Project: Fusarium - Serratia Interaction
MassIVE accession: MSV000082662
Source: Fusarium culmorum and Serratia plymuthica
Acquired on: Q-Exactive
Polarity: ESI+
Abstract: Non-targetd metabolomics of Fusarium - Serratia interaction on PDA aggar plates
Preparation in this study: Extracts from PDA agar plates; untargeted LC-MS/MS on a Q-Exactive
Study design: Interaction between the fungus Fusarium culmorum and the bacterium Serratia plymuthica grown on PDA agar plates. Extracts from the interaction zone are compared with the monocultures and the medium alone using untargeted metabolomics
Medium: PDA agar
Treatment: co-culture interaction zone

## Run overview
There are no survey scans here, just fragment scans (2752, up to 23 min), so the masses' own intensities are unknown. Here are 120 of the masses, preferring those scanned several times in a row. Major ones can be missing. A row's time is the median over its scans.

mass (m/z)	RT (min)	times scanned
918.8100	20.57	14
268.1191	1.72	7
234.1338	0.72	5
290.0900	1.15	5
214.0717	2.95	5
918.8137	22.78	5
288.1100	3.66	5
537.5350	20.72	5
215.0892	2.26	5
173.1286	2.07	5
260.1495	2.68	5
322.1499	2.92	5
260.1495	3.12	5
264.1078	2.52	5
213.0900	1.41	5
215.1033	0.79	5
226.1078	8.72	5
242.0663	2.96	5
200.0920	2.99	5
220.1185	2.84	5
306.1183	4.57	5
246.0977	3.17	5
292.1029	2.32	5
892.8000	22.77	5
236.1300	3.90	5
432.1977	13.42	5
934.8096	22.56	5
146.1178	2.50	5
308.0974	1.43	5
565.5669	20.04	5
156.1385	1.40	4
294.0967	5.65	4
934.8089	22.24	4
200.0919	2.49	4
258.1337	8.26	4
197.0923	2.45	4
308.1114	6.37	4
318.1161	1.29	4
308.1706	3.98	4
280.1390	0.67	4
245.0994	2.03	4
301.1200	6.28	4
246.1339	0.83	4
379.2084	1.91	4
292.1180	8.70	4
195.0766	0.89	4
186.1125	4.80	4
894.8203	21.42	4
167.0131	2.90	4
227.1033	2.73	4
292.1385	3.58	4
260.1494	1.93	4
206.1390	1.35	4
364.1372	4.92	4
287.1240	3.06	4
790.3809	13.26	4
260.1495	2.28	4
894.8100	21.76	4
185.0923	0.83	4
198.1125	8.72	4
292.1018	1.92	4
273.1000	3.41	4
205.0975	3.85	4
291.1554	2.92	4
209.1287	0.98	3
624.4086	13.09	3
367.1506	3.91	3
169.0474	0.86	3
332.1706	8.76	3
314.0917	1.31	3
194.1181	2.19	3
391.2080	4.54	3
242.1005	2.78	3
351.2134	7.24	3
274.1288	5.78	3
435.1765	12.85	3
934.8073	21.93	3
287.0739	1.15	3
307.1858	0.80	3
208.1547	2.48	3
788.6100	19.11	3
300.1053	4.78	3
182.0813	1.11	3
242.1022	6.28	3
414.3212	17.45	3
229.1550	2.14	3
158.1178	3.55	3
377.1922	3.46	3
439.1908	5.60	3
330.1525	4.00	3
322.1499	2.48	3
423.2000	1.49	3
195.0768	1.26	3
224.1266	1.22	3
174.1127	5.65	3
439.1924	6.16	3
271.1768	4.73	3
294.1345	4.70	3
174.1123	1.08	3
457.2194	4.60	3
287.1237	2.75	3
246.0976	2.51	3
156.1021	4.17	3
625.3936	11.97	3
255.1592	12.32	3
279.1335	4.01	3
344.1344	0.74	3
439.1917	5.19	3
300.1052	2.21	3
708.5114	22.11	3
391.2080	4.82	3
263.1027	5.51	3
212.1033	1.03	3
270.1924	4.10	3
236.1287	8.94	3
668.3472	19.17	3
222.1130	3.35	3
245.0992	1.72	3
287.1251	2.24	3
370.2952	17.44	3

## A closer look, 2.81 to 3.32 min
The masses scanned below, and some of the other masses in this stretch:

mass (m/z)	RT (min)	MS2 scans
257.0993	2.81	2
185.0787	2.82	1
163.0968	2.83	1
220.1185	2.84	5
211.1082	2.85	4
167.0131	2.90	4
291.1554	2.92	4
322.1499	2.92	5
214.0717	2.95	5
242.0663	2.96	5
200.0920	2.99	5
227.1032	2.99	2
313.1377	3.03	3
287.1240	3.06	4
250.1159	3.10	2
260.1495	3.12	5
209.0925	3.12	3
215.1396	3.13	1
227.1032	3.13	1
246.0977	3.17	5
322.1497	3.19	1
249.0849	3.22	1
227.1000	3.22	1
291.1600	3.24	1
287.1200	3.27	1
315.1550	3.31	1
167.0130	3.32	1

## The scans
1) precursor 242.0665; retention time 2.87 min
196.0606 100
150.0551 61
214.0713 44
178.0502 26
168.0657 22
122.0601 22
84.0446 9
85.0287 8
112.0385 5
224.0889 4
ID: Ion formula C10H12NO6+; adduct and structure open. Confidence 1.00.
Fragment ions: 214.0713 = C9H12NO5+ loss of CO; 196.0606 = C9H10NO4+ loss of CH2O2; 178.0502 = C9H8NO3+ loss of CH2O2 + H2O; 168.0657 = C8H10NO3+ loss of C2H2O3; 150.0551 = C8H8NO2+ loss of C2H4O4; 122.0601 = C7H8NO+; 112.0385 = C5H6NO2+; 85.0287 = C4H5O2+; 84.0446 = C4H6NO+
Candidates, with the chance of each: O=C(O)CCC(C(=O)O)N1C(=O)CCC1C(=O)O as [M+H-H2O]+ (in silico) 16%; 2-(4-carboxy-2-oxopyrrolidin-1-yl)pentanedioic acid, O=C(O)CCC(C(=O)O)N1CC(C(=O)O)CC1=O as [M+H-H2O]+ 5%; 2-(3-methyl-2,5-dioxopyrrol-1-yl)pentanedioic acid, CC1=CC(=O)N(C(CCC(=O)O)C(=O)O)C1=O as [M+H]+ 4%; something else 75%

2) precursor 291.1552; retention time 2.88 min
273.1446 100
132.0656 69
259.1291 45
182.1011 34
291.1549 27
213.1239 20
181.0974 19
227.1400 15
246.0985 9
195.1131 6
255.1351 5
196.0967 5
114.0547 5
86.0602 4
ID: C12H23N2O6+; most likely C12H22N2O6 as [M+H]+. No structure assigned. Confidence 0.99. Likely class: Carboxylic acids and derivatives.
Fragment ions: 291.1549 = C12H23N2O6+ (precursor); 273.1446 = C12H21N2O5+ loss of H2O; 259.1291 = C11H19N2O5+ loss of CH4O; 255.1351 = C12H19N2O4+ loss of 2 H2O; 246.0985 = C10H16NO6+ loss of C2H7N; 227.1400 = C11H19N2O3+ loss of CH2O2 + H2O; 213.1239 = C10H17N2O3+ loss of C2H6O3; 196.0967 = C10H14NO3+; 195.1131 = C10H15N2O2+; 181.0974 = C9H13N2O2+; 132.0656 = C5H10NO3+; 114.0547 = C5H8NO2+; 86.0602 = C4H8NO+

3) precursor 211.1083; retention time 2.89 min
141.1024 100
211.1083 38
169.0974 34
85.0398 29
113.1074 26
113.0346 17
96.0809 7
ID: Ion formula C10H15N2O3+; adduct and structure open. Confidence 0.94.
Fragment ions: 211.1083 = C10H15N2O3+ (precursor); 169.0974 = C8H13N2O2+ loss of C2H2O; 141.1024 = C7H13N2O+ loss of C3H2O2; 113.1074 = C6H13N2+ loss of C4H2O3; 113.0346 = C4H5N2O2+ loss of C6H10O; 96.0809 = C6H10N+; 85.0398 = C3H5N2O+
Candidates for C10H14N2O3 [M+H]+, with the chance of each: 1-acetyl-3-(2-methylpropylidene)piperazine-2,5-dione, CC(=O)N1CC(=O)NC(=CC(C)C)C1=O 11%; something else 89%

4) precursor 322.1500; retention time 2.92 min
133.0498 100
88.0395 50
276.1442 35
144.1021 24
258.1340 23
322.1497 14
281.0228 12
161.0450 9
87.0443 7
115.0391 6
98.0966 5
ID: C13H24NO8+; most likely C13H23NO8 as [M+H]+. No structure assigned. Confidence 0.97. Likely class: Carboxylic acids and derivatives.
Fragment ions: 322.1497 = C13H24NO8+ (precursor); 276.1442 = C12H22NO6+ loss of CH2O2; 258.1340 = C12H20NO5+ loss of CH2O2 + H2O; 161.0450 = C6H9O5+; 144.1021 = C7H14NO2+; 133.0498 = C5H9O4+; 115.0391 = C5H7O3+; 98.0966 = C6H12N+; 88.0395 = C3H6NO2+; 87.0443 = C4H7O2+

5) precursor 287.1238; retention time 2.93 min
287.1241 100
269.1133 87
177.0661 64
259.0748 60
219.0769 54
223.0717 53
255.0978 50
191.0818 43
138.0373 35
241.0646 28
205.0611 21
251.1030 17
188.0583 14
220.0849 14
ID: C12H19N2O6+; most likely C12H18N2O6 as [M+H]+. No structure assigned. Confidence 0.97.
Fragment ions: 287.1241 = C12H19N2O6+ (precursor); 269.1133 = C12H17N2O5+ loss of H2O; 255.0978 = C11H15N2O5+ loss of CH4O; 251.1030 = C12H15N2O4+ loss of 2 H2O; 223.0717 = C10H11N2O4+; 220.0849 = C11H12N2O3+•; 219.0769 = C11H11N2O3+; 205.0611 = C10H9N2O3+; 191.0818 = C10H11N2O2+; 188.0583 = C10H8N2O2+•; 177.0661 = C9H9N2O2+

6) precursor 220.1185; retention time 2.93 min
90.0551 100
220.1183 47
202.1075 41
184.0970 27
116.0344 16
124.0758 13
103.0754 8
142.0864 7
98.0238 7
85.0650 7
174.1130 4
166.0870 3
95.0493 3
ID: [M+H]+ of pantothenic acid (C9H17NO5); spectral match. CC(C)(CO)C(O)C(=O)NCCC(=O)O.
Fragment ions: 220.1183 = C9H18NO5+ (precursor); 202.1075 = C9H16NO4+ loss of H2O; 184.0970 = C9H14NO3+ loss of 2 H2O; 174.1130 = C8H16NO3+ loss of CH2O2; 166.0870 = C9H12NO2+ loss of 3 H2O; 142.0864 = C7H12NO2+ loss of C2H6O3; 124.0758 = C7H10NO+; 116.0344 = C4H6NO3+ from *C(=O)NCCC(=O)O; 103.0754 = C5H11O2+ from *C(O)C(C)(C)CO; 98.0238 = C4H4NO2+; 95.0493 = C6H7O+; 90.0551 = C3H8NO2+; 85.0650 = C5H9O+

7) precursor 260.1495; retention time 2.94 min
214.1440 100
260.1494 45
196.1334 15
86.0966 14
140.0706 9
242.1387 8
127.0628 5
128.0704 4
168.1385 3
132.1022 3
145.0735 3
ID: C12H22NO5+; most likely C12H21NO5 as [M+H]+. No structure assigned. Confidence 0.99.
Fragment ions: 260.1494 = C12H22NO5+ (precursor); 242.1387 = C12H20NO4+ loss of H2O; 214.1440 = C11H20NO3+ loss of CH2O2; 196.1334 = C11H18NO2+ loss of CH2O2 + H2O; 140.0706 = C7H10NO2+; 128.0704 = C6H10NO2+; 86.0966 = C5H12N+

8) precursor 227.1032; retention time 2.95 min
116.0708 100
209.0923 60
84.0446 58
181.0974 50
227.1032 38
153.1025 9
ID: C10H15N2O4+; most likely C10H14N2O4 as [M+H]+. No structure assigned. Confidence 0.88. Likely class: Carboxylic acids and derivatives.
Fragment ions: 227.1032 = C10H15N2O4+ (precursor); 209.0923 = C10H13N2O3+ loss of H2O; 181.0974 = C9H13N2O2+ loss of CH2O2; 153.1025 = C8H13N2O+ loss of C2H2O3; 116.0708 = C5H10NO2+; 84.0446 = C4H6NO+
Candidates for C10H14N2O4 [M+H]+, with the chance of each: PyroGlu-Pro, O=C1CCC(C(=O)N2CCCC2C(=O)O)N1 45%; CC1=NC(C(=O)N2CCCC2C(=O)O)CO1 5%; Cyclo(Pro-Glu), O=C(O)CCC1NC(=O)C2CCCN2C1=O 3%; something else 47%

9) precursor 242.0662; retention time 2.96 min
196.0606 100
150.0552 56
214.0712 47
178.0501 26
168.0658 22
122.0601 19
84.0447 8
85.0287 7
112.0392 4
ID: Ion formula C10H12NO6+; adduct and structure open. Confidence 1.00.
Fragment ions: 214.0712 = C9H12NO5+ loss of CO; 196.0606 = C9H10NO4+ loss of CH2O2; 178.0501 = C9H8NO3+ loss of CH2O2 + H2O; 168.0658 = C8H10NO3+ loss of C2H2O3; 150.0552 = C8H8NO2+ loss of C2H4O4; 122.0601 = C7H8NO+; 112.0392 = C5H6NO2+; 85.0287 = C4H5O2+; 84.0447 = C4H6NO+
Candidates, with the chance of each: O=C(O)CCC(C(=O)O)N1C(=O)CCC1C(=O)O as [M+H-H2O]+ (in silico) 16%; 2-(4-carboxy-2-oxopyrrolidin-1-yl)pentanedioic acid, O=C(O)CCC(C(=O)O)N1CC(C(=O)O)CC1=O as [M+H-H2O]+ 5%; 2-(3-methyl-2,5-dioxopyrrol-1-yl)pentanedioic acid, CC1=CC(=O)N(C(CCC(=O)O)C(=O)O)C1=O as [M+H]+ 4%; something else 75%

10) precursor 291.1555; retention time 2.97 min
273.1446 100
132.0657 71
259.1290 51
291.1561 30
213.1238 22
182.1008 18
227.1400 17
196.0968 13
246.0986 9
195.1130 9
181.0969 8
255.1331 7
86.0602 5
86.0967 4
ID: C12H23N2O6+; most likely C12H22N2O6 as [M+H]+. No structure assigned. Confidence 0.99.
Fragment ions: 291.1561 = C12H23N2O6+ (precursor); 273.1446 = C12H21N2O5+ loss of H2O; 259.1290 = C11H19N2O5+ loss of CH4O; 255.1331 = C12H19N2O4+ loss of 2 H2O; 227.1400 = C11H19N2O3+ loss of CH2O2 + H2O; 213.1238 = C10H17N2O3+ loss of C2H6O3; 196.0968 = C10H14NO3+; 195.1130 = C10H15N2O2+; 181.0969 = C9H13N2O2+; 132.0657 = C5H10NO3+; 86.0967 = C5H12N+; 86.0602 = C4H8NO+

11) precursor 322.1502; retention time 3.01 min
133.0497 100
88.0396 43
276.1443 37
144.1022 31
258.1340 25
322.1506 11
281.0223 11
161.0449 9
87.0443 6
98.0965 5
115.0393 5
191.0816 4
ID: C13H24NO8+; most likely C13H23NO8 as [M+H]+. No structure assigned. Confidence 0.97.
Fragment ions: 322.1506 = C13H24NO8+ (precursor); 276.1443 = C12H22NO6+ loss of CH2O2; 258.1340 = C12H20NO5+ loss of CH2O2 + H2O; 161.0449 = C6H9O5+; 144.1022 = C7H14NO2+; 133.0497 = C5H9O4+; 115.0393 = C5H7O3+; 98.0965 = C6H12N+; 88.0396 = C3H6NO2+; 87.0443 = C4H7O2+

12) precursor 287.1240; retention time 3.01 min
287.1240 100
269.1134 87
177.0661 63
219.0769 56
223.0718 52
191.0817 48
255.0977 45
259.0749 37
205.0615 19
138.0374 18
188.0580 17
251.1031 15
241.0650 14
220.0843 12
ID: C12H19N2O6+; most likely C12H18N2O6 as [M+H]+. No structure assigned. Confidence 0.98.
Fragment ions: 287.1240 = C12H19N2O6+ (precursor); 269.1134 = C12H17N2O5+ loss of H2O; 255.0977 = C11H15N2O5+ loss of CH4O; 251.1031 = C12H15N2O4+ loss of 2 H2O; 223.0718 = C10H11N2O4+; 220.0843 = C11H12N2O3+•; 219.0769 = C11H11N2O3+; 205.0615 = C10H9N2O3+; 191.0817 = C10H11N2O2+; 188.0580 = C10H8N2O2+•; 177.0661 = C9H9N2O2+

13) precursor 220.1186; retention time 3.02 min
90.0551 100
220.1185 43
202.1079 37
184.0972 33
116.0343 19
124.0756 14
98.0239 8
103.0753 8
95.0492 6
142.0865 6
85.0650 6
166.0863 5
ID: [M+H]+ of pantothenic acid (C9H17NO5); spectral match. CC(C)(CO)C(O)C(=O)NCCC(=O)O.
Fragment ions: 220.1185 = C9H18NO5+ (precursor); 202.1079 = C9H16NO4+ loss of H2O; 184.0972 = C9H14NO3+ loss of 2 H2O; 166.0863 = C9H12NO2+ loss of 3 H2O; 142.0865 = C7H12NO2+ loss of C2H6O3; 124.0756 = C7H10NO+; 116.0343 = C4H6NO3+ from *C(=O)NCCC(=O)O; 103.0753 = C5H11O2+ from *C(O)C(C)(C)CO; 98.0239 = C4H4NO2+; 95.0492 = C6H7O+; 90.0551 = C3H8NO2+; 85.0650 = C5H9O+

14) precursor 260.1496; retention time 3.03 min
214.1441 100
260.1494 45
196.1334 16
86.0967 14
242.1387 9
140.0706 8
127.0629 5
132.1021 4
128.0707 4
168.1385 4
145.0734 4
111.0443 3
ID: C12H22NO5+; most likely C12H21NO5 as [M+H]+. No structure assigned. Confidence 0.99.
Fragment ions: 260.1494 = C12H22NO5+ (precursor); 242.1387 = C12H20NO4+ loss of H2O; 214.1441 = C11H20NO3+ loss of CH2O2; 196.1334 = C11H18NO2+ loss of CH2O2 + H2O; 140.0706 = C7H10NO2+; 132.1021 = C6H14NO2+; 86.0967 = C5H12N+

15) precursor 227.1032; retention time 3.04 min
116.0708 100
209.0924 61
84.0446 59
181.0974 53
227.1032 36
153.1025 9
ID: C10H15N2O4+; most likely C10H14N2O4 as [M+H]+. No structure assigned. Confidence 0.88.
Fragment ions: 227.1032 = C10H15N2O4+ (precursor); 209.0924 = C10H13N2O3+ loss of H2O; 181.0974 = C9H13N2O2+ loss of CH2O2; 153.1025 = C8H13N2O+ loss of C2H2O3; 116.0708 = C5H10NO2+; 84.0446 = C4H6NO+
Candidates for C10H14N2O4 [M+H]+, with the chance of each: PyroGlu-Pro, O=C1CCC(C(=O)N2CCCC2C(=O)O)N1 45%; CC1=NC(C(=O)N2CCCC2C(=O)O)CO1 5%; Cyclo(Pro-Glu), O=C(O)CCC1NC(=O)C2CCCN2C1=O 3%; something else 47%

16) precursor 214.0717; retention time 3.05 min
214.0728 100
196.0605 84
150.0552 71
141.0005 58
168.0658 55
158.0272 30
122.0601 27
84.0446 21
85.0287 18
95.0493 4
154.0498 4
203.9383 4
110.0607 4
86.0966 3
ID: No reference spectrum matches. Formula: undetermined. Neutral losses: H2O to 196.0605, CH2O2 to 168.0658, CH2O2 + H2O to 150.0552, C5H7NO3 to 85.0287. By mass alone: 168.0658 C8H10NO3+, 122.0601 C7H8NO+, 95.0493 C6H7O+, 85.0287 C4H5O2+, 84.0446 C4H6NO+.

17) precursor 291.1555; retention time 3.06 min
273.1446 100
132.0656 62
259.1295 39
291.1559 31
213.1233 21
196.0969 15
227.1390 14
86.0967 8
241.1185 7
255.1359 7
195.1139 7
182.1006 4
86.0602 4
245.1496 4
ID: C12H23N2O6+; most likely C12H22N2O6 as [M+H]+. No structure assigned. Confidence 0.99.
Fragment ions: 291.1559 = C12H23N2O6+ (precursor); 273.1446 = C12H21N2O5+ loss of H2O; 259.1295 = C11H19N2O5+ loss of CH4O; 241.1185 = C11H17N2O4+; 227.1390 = C11H19N2O3+ loss of CH2O2 + H2O; 213.1233 = C10H17N2O3+ loss of C2H6O3; 196.0969 = C10H14NO3+; 195.1139 = C10H15N2O2+; 132.0656 = C5H10NO3+; 86.0967 = C5H12N+

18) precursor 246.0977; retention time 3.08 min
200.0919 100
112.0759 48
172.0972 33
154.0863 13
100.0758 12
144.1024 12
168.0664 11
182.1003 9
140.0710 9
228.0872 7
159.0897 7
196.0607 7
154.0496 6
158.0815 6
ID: Ion formula C10H16NO6+; adduct and structure open. Confidence 1.00.
Fragment ions: 228.0872 = C10H14NO5+ loss of H2O; 200.0919 = C9H14NO4+ loss of CH2O2; 196.0607 = C9H10NO4+; 172.0972 = C8H14NO3+ loss of C2H2O3; 168.0664 = C8H10NO3+ loss of C2H6O3; 158.0815 = C7H12NO3+ loss of C3H4O3; 154.0863 = C8H12NO2+ loss of C2H4O4; 154.0496 = C7H8NO3+ loss of C3H8O3; 144.1024 = C7H14NO2+; 140.0710 = C7H10NO2+; 112.0759 = C6H10NO+; 100.0758 = C5H10NO+

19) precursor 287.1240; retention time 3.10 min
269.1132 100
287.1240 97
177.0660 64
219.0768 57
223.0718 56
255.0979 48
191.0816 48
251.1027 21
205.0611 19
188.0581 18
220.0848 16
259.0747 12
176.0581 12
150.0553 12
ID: C12H19N2O6+; most likely C12H18N2O6 as [M+H]+. No structure assigned. Confidence 0.98.
Fragment ions: 287.1240 = C12H19N2O6+ (precursor); 269.1132 = C12H17N2O5+ loss of H2O; 255.0979 = C11H15N2O5+ loss of CH4O; 251.1027 = C12H15N2O4+ loss of 2 H2O; 223.0718 = C10H11N2O4+; 220.0848 = C11H12N2O3+•; 219.0768 = C11H11N2O3+; 205.0611 = C10H9N2O3+; 191.0816 = C10H11N2O2+; 188.0581 = C10H8N2O2+•; 177.0660 = C9H9N2O2+; 176.0581 = C9H8N2O2+•; 150.0553 = C8H8NO2+

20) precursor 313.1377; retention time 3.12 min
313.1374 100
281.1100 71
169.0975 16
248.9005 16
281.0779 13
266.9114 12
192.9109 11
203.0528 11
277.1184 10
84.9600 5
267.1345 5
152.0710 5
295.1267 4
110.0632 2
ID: C12H22N2NaO6+; most likely C12H22N2O6 as [M+Na]+. No structure assigned. This ion alone may not settle the call. Confidence 0.90.
Fragment ions: 313.1374 = C12H22N2NaO6+ (precursor); 295.1267 = C12H20N2NaO5+ loss of H2O; 281.1100 = C11H18N2NaO5+ loss of CH4O; 203.0528 = C6H12NaO6+; 169.0975 = C8H13N2O2+; 152.0710 = C8H10NO2+

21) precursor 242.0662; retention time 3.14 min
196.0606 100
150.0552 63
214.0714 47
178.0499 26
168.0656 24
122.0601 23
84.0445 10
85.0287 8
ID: Ion formula C10H12NO6+; adduct and structure open. Confidence 1.00. Likely class: Carboxylic acids and derivatives.
Fragment ions: 214.0714 = C9H12NO5+ loss of CO; 196.0606 = C9H10NO4+ loss of CH2O2; 178.0499 = C9H8NO3+ loss of CH2O2 + H2O; 168.0656 = C8H10NO3+ loss of C2H2O3; 150.0552 = C8H8NO2+ loss of C2H4O4; 122.0601 = C7H8NO+; 85.0287 = C4H5O2+; 84.0445 = C4H6NO+
Candidates, with the chance of each: O=C(O)CCC(C(=O)O)N1C(=O)CCC1C(=O)O as [M+H-H2O]+ (in silico) 16%; 2-(4-carboxy-2-oxopyrrolidin-1-yl)pentanedioic acid, O=C(O)CCC(C(=O)O)N1CC(C(=O)O)CC1=O as [M+H-H2O]+ 5%; 2-(3-methyl-2,5-dioxopyrrol-1-yl)pentanedioic acid, CC1=CC(=O)N(C(CCC(=O)O)C(=O)O)C1=O as [M+H]+ 4%; something else 75%

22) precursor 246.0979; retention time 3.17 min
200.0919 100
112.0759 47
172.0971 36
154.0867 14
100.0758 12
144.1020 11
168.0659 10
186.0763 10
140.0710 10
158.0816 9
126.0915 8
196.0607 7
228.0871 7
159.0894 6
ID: Ion formula C10H16NO6+; adduct and structure open. Confidence 1.00.
Fragment ions: 228.0871 = C10H14NO5+ loss of H2O; 200.0919 = C9H14NO4+ loss of CH2O2; 196.0607 = C9H10NO4+; 186.0763 = C8H12NO4+ loss of C2H4O2; 172.0971 = C8H14NO3+ loss of C2H2O3; 168.0659 = C8H10NO3+ loss of C2H6O3; 158.0816 = C7H12NO3+ loss of C3H4O3; 154.0867 = C8H12NO2+ loss of C2H4O4; 144.1020 = C7H14NO2+; 140.0710 = C7H10NO2+; 126.0915 = C7H12NO+; 112.0759 = C6H10NO+; 100.0758 = C5H10NO+

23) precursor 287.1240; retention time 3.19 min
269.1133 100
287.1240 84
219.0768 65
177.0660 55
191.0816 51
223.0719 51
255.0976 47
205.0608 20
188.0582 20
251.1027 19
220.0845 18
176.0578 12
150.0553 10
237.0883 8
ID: C12H19N2O6+; most likely C12H18N2O6 as [M+H]+. No structure assigned. Confidence 0.98.
Fragment ions: 287.1240 = C12H19N2O6+ (precursor); 269.1133 = C12H17N2O5+ loss of H2O; 255.0976 = C11H15N2O5+ loss of CH4O; 251.1027 = C12H15N2O4+ loss of 2 H2O; 223.0719 = C10H11N2O4+; 220.0845 = C11H12N2O3+•; 219.0768 = C11H11N2O3+; 205.0608 = C10H9N2O3+; 191.0816 = C10H11N2O2+; 188.0582 = C10H8N2O2+•; 177.0660 = C9H9N2O2+; 176.0578 = C9H8N2O2+•; 150.0553 = C8H8NO2+

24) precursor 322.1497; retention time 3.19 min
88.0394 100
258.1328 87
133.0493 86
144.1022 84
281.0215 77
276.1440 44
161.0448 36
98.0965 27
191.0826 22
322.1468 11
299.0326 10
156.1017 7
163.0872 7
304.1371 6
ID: C13H24NO8+; most likely C13H23NO8 as [M+H]+. No structure assigned. Confidence 0.95.
Fragment ions: 322.1468 = C13H24NO8+ (precursor); 276.1440 = C12H22NO6+ loss of CH2O2; 258.1328 = C12H20NO5+ loss of CH2O2 + H2O; 161.0448 = C6H9O5+; 156.1017 = C8H14NO2+; 144.1022 = C7H14NO2+; 133.0493 = C5H9O4+; 98.0965 = C6H12N+; 88.0394 = C3H6NO2+

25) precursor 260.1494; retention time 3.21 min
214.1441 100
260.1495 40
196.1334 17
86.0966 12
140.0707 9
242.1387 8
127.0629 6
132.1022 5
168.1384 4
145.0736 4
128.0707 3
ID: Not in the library, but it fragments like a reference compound (CC(C)CC(NCCCCCC(=O)O)C(=O)O) offset by +13.9793 = +O -H2. 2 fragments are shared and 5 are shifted. Formula C12H21NO5, [M+H]+. Likely change: CH2 oxidized to a carbonyl. The scaffold is a hypothesis.
Fragment ions: 260.1495 = C12H22NO5+ (precursor); 214.1441 = C11H20NO3+ loss of CH2O2; 196.1334 = C11H18NO2+ loss of CH2O2 + H2O; 168.1384 = C10H18NO+ loss of C2H4O4; 140.0707 = C7H10NO2+; 132.1022 = C6H14NO2+; 128.0707 = C6H10NO2+; 86.0966 = C5H12N+

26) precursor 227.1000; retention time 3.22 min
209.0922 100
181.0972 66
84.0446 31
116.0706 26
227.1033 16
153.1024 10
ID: C10H15N2O4+; most likely C10H14N2O4 as [M+H]+. No structure assigned. Confidence 0.83. Likely class: Carboxylic acids and derivatives.
Fragment ions: 227.1033 = C10H15N2O4+ (precursor); 209.0922 = C10H13N2O3+ loss of H2O; 181.0972 = C9H13N2O2+ loss of CH2O2; 153.1024 = C8H13N2O+ loss of C2H2O3; 116.0706 = C5H10NO2+; 84.0446 = C4H6NO+

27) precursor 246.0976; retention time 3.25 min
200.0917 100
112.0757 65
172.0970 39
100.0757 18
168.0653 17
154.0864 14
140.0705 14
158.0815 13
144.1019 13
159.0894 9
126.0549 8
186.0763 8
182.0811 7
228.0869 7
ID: Ion formula C10H16NO6+; adduct and structure open. Confidence 1.00.
Fragment ions: 228.0869 = C10H14NO5+ loss of H2O; 200.0917 = C9H14NO4+ loss of CH2O2; 186.0763 = C8H12NO4+ loss of C2H4O2; 182.0811 = C9H12NO3+ loss of CH2O2 + H2O; 172.0970 = C8H14NO3+ loss of C2H2O3; 168.0653 = C8H10NO3+ loss of C2H6O3; 158.0815 = C7H12NO3+ loss of C3H4O3; 154.0864 = C8H12NO2+ loss of C2H4O4; 144.1019 = C7H14NO2+; 140.0705 = C7H10NO2+; 126.0549 = C6H8NO2+; 112.0757 = C6H10NO+; 100.0757 = C5H10NO+

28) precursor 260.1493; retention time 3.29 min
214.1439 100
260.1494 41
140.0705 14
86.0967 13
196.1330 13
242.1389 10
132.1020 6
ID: C12H22NO5+; most likely C12H21NO5 as [M+H]+. No structure assigned. Confidence 0.99.
Fragment ions: 260.1494 = C12H22NO5+ (precursor); 242.1389 = C12H20NO4+ loss of H2O; 214.1439 = C11H20NO3+ loss of CH2O2; 196.1330 = C11H18NO2+ loss of CH2O2 + H2O; 140.0705 = C7H10NO2+; 132.1020 = C6H14NO2+; 86.0967 = C5H12N+

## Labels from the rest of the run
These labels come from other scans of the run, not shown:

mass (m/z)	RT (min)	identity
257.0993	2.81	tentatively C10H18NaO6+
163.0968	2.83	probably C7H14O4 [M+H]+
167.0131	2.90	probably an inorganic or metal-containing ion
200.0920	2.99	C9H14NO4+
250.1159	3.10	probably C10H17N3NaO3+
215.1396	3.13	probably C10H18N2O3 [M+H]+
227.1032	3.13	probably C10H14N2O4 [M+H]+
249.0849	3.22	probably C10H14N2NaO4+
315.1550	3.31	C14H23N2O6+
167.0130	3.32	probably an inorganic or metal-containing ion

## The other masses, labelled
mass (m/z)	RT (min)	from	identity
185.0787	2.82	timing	probably [M+Na]+ of the molecule that gives 163.0968 (C7H14O4)
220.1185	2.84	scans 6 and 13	putatively pantothenic acid, C9H17NO5 [M+H]+
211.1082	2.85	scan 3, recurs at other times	C10H15N2O3+ (perhaps background, or a peak's tail)
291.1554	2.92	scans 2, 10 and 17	probably C12H22N2O6 [M+H]+
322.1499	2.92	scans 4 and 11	probably C13H23NO8 [M+H]+
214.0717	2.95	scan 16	no label
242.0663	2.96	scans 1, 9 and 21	C10H12NO6+
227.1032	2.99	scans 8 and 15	probably C10H14N2O4 [M+H]+
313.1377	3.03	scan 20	probably C12H22N2O6 [M+Na]+
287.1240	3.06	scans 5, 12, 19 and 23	probably C12H18N2O6 [M+H]+
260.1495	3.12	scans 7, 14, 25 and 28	probably C12H21NO5 [M+H]+
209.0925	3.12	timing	probably [M+H-H2O]+ of the molecule that gives 227.1032 (C10H14N2O4)
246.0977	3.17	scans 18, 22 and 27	C10H16NO6+
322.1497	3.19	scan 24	probably C13H23NO8 [M+H]+
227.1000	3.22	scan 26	probably C10H14N2O4 [M+H]+
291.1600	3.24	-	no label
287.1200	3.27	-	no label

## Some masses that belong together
- At 2.83 min, 2 masses probably come from one molecule, C7H14O4: 163.0968 [M+H]+ and 185.0787 [M+Na]+.
- At 3.13 min, 2 masses probably come from one molecule, C10H14N2O4: 227.1032 [M+H]+ and 209.0925 [M+H-H2O]+.